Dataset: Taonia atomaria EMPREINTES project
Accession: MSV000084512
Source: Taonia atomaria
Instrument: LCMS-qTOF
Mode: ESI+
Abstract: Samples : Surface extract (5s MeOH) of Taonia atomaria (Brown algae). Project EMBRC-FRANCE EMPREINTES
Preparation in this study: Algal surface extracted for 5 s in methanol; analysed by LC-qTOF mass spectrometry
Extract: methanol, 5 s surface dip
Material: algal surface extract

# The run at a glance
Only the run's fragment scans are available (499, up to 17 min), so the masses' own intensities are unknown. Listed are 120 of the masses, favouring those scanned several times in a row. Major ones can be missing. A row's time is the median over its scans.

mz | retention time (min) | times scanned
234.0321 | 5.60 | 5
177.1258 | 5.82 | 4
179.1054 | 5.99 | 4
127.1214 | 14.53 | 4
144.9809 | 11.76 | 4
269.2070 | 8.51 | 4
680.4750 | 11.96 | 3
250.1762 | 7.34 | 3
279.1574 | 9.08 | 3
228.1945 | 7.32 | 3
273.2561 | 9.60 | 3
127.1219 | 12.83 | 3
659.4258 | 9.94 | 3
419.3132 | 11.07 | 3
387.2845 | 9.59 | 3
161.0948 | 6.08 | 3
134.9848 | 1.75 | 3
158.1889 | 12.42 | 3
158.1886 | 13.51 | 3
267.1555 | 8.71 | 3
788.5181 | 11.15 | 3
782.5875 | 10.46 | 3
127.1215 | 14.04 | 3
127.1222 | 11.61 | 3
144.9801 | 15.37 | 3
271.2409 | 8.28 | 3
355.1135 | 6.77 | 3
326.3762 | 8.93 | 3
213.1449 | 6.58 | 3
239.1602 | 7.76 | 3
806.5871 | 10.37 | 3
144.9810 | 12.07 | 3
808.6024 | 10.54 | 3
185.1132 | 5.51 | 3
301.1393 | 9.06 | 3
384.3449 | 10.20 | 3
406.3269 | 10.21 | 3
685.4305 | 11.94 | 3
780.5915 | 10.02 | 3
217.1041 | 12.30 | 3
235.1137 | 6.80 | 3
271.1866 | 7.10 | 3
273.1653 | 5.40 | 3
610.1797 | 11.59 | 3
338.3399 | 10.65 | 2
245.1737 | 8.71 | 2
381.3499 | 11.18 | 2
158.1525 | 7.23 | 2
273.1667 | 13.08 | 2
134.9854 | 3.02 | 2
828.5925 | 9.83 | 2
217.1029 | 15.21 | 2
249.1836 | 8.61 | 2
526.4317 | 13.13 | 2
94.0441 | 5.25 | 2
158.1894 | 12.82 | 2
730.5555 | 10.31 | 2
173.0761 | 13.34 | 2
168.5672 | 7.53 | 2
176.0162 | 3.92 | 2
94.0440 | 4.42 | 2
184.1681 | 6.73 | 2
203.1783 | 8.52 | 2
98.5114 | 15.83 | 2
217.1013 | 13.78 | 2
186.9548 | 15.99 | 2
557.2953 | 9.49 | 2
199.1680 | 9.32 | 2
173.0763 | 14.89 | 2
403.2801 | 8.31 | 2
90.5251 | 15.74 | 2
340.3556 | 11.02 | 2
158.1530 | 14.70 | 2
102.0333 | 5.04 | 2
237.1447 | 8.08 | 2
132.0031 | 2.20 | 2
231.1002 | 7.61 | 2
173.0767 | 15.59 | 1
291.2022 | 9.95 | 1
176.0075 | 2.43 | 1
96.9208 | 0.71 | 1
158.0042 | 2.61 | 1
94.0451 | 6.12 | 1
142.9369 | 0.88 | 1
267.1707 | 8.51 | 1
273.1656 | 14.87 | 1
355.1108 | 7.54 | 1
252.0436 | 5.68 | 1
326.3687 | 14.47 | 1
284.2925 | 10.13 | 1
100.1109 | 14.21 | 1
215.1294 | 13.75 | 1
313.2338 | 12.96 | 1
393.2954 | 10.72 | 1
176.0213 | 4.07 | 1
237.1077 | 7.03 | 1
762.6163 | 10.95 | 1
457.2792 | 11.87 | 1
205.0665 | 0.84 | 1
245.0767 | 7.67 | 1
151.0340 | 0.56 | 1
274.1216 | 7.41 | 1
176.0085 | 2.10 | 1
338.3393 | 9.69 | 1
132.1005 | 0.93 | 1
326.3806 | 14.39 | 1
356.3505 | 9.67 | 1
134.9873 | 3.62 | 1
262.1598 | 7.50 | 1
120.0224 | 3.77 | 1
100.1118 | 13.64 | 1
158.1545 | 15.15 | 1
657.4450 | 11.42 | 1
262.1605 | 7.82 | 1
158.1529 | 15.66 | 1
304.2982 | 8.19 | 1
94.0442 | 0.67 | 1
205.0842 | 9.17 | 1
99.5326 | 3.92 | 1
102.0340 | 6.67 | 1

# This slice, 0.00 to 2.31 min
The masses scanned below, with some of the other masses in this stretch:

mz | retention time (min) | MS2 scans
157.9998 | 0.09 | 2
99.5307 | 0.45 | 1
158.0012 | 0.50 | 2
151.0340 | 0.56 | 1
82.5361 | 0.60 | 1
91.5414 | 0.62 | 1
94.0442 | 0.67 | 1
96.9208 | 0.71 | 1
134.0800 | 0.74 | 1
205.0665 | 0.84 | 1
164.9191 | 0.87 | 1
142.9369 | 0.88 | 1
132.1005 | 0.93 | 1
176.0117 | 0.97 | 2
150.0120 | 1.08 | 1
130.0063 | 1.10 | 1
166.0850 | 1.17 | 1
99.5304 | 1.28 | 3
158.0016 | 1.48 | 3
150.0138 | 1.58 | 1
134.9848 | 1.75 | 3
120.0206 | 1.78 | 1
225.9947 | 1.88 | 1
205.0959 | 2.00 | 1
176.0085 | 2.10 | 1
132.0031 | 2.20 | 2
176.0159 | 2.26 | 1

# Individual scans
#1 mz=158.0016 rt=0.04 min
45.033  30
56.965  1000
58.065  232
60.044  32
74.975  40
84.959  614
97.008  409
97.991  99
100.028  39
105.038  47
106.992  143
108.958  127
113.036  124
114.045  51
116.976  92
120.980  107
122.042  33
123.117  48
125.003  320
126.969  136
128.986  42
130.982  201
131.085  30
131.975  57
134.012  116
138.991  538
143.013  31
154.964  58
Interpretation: Reads as calcium adduct ion (CaC6H4N3+).

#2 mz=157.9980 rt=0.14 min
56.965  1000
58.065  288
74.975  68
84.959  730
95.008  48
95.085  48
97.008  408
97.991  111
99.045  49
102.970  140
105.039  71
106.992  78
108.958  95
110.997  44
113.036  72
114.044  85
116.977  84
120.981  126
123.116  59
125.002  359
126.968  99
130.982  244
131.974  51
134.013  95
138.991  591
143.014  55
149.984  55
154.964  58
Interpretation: Reads as calcium adduct ion (CaC4H5N3Na+).

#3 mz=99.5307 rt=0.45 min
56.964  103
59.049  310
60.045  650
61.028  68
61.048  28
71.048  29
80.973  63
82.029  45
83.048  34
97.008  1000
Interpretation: Not annotated.

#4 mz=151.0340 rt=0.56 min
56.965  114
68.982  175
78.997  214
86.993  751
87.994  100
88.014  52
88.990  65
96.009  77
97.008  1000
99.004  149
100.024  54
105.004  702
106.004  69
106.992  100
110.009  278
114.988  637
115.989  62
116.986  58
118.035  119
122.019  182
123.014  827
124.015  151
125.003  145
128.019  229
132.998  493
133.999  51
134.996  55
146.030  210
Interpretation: Reads as magnesium adduct ion (MgC5H7N2O2+). A better scan would help confirm this.

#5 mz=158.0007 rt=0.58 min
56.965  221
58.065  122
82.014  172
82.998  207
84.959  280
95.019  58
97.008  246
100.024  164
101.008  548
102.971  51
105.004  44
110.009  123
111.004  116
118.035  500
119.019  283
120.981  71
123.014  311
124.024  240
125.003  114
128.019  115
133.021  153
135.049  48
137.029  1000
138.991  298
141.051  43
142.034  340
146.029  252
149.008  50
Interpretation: Reads as calcium adduct ion (CaC6H7ONa+). A better scan would help confirm this.

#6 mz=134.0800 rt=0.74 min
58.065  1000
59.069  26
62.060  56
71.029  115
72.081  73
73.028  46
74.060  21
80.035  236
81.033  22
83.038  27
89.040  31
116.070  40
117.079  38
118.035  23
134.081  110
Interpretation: Ion formula C5H12NO3+; adduct and structure open.
Peaks: 134.081: C5H12NO3+ (precursor); 116.070: C5H10NO2+ loss of H2O; 80.035: CH6NO3+ loss of C4H6; 73.028: C3H5O2+ loss of C2H7NO; 72.081: C4H10N+ loss of CH2O3; 62.060: C2H8NO+ loss of C3H4O2; 58.065: C3H8N+ loss of C2H4O3

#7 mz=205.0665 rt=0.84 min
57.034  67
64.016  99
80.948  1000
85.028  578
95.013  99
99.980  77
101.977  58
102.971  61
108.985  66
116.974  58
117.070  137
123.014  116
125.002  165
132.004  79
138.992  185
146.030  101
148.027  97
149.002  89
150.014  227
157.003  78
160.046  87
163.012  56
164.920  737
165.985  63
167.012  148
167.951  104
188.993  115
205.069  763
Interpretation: Ion formula C6H14NaO6+; adduct and structure open. A better scan would help confirm this. Much of the strong signal is not assigned to this ion.

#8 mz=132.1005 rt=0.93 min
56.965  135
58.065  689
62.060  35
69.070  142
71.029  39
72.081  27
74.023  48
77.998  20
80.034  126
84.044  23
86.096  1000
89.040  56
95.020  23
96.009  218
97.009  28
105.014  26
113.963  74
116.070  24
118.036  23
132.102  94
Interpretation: Ion C6H14NO2+, likely [M+H]+ of C6H13NO2; structure open.
Peaks: 132.102: C6H14NO2+ (precursor); 86.096: C5H12N+ loss of CH2O2; 74.023: C2H4NO2+ loss of C4H10; 69.070: C5H9+ loss of CH5NO2; 58.065: C3H8N+ loss of C3H6O2
Structure candidates for C6H13NO2 [M+H]+, most likely first: Alanine betaine, CC(C(=O)[O-])[N+](C)(C)C, p=0.23; Leucine, CC(C)CC(N)C(=O)O, p=0.06; Isoleucine, CCC(C)C(N)C(=O)O, p=0.06; not listed, p=0.65

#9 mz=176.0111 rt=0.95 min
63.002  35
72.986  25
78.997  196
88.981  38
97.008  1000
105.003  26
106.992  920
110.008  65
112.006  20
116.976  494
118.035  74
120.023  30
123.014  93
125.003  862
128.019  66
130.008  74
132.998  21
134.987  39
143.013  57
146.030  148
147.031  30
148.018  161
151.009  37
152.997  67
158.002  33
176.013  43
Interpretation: Level 4: C4H5N3O3S | [M+H]+.
Peaks: 176.013: C4H6N3O3S+ (precursor); 148.018: C3H6N3O2S+ loss of CO; 130.008: C3H4N3OS+ loss of CH2O2; 116.976: C2HN2O2S+ loss of C2H5NO

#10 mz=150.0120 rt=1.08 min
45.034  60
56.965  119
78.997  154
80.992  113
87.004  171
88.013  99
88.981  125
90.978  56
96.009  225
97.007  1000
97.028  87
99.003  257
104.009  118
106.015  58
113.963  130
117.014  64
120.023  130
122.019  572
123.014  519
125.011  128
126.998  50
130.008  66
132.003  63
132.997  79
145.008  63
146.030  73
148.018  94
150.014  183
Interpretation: Precursor loses CO to 122.019, CH2O2 to 104.009.

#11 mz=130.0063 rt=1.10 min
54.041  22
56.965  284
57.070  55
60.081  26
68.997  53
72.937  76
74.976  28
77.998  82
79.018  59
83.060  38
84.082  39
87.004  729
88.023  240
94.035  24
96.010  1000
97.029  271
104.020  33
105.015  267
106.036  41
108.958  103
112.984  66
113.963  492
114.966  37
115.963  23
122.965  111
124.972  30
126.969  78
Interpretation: Small ions: 79.018 C5H3O+.

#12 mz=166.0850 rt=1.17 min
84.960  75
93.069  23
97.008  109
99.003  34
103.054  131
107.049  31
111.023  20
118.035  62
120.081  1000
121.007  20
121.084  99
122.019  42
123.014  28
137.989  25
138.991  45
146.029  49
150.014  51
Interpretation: Ion formula C9H12NO2+; adduct and structure open.
Peaks: 120.081: C8H10N+ loss of CH2O2; 103.054: C8H7+ loss of CH5NO2
Structure candidates, most likely first: Cinnamic acid, O=C(O)C=Cc1ccccc1 as [M+NH4]+, p=0.26; Phenylalanine, NC(Cc1ccccc1)C(=O)O as [M+H]+, p=0.04; not listed, p=0.70

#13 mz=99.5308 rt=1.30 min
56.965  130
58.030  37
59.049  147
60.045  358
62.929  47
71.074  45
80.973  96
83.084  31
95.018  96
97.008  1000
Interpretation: Unassigned.

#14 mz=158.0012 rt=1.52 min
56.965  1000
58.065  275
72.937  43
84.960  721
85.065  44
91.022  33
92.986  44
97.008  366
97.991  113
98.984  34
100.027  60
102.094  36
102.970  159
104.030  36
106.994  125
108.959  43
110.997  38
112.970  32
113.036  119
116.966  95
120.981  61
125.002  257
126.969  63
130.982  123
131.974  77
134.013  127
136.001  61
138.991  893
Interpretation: Reads as calcium adduct ion (CaC6H7ONa+).

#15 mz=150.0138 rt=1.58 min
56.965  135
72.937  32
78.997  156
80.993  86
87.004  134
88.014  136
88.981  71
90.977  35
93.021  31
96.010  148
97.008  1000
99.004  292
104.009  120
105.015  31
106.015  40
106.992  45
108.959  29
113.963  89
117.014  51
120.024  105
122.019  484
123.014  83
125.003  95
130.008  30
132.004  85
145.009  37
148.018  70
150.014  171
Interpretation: Precursor loses CO to 122.019, CH2O2 to 104.009.

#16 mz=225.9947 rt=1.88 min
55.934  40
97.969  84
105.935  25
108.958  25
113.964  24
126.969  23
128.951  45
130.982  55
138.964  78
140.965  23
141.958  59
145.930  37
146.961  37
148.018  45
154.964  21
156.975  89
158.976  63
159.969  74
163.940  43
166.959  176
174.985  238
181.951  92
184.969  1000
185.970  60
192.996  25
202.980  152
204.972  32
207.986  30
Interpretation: Likely inorganic or metal-containing ion.

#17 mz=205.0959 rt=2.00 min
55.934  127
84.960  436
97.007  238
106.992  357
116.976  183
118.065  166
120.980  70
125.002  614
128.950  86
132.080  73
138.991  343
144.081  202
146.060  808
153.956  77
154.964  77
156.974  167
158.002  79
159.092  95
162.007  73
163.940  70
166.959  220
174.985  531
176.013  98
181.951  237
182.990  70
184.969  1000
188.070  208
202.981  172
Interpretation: Ion formula C11H13N2O2+; adduct and structure open. Much of the strong signal is not assigned to this ion.

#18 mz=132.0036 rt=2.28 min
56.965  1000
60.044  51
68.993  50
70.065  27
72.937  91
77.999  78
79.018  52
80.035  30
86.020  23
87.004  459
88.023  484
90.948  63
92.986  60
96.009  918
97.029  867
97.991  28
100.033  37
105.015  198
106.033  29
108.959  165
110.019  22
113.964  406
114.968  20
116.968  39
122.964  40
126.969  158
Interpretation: Unknown.

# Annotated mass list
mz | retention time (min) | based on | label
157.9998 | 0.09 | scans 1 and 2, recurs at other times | probably a calcium adduct ion (perhaps background, or a peak's tail)
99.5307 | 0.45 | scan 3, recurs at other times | no label (perhaps background, or a peak's tail)
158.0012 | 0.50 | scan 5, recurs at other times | probably a calcium adduct ion (perhaps background, or a peak's tail)
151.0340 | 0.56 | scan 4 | probably a magnesium adduct ion
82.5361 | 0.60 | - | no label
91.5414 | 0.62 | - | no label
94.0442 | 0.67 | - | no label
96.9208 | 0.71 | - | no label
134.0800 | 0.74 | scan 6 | C5H12NO3+
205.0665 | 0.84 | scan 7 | probably C6H14NaO6+ (the spectrum may be mixed)
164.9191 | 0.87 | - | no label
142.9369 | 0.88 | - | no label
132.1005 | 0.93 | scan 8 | probably C6H13NO2 [M+H]+
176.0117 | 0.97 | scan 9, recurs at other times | probably C4H5N3O3S [M+H]+ (perhaps background, or a peak's tail)
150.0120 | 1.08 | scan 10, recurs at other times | no label (perhaps background, or a peak's tail)
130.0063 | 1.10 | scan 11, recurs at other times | no label (perhaps background, or a peak's tail)
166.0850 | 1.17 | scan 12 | C9H12NO2+
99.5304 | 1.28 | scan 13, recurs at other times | no label (perhaps background, or a peak's tail)
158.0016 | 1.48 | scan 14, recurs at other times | probably a calcium adduct ion (perhaps background, or a peak's tail)
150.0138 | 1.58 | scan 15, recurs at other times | no label (perhaps background, or a peak's tail)
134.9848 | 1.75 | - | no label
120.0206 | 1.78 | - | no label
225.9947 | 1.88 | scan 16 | probably an inorganic or metal-containing ion
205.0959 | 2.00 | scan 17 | probably C11H13N2O2+ (the spectrum may be mixed)
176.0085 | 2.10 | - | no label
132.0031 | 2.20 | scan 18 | no label
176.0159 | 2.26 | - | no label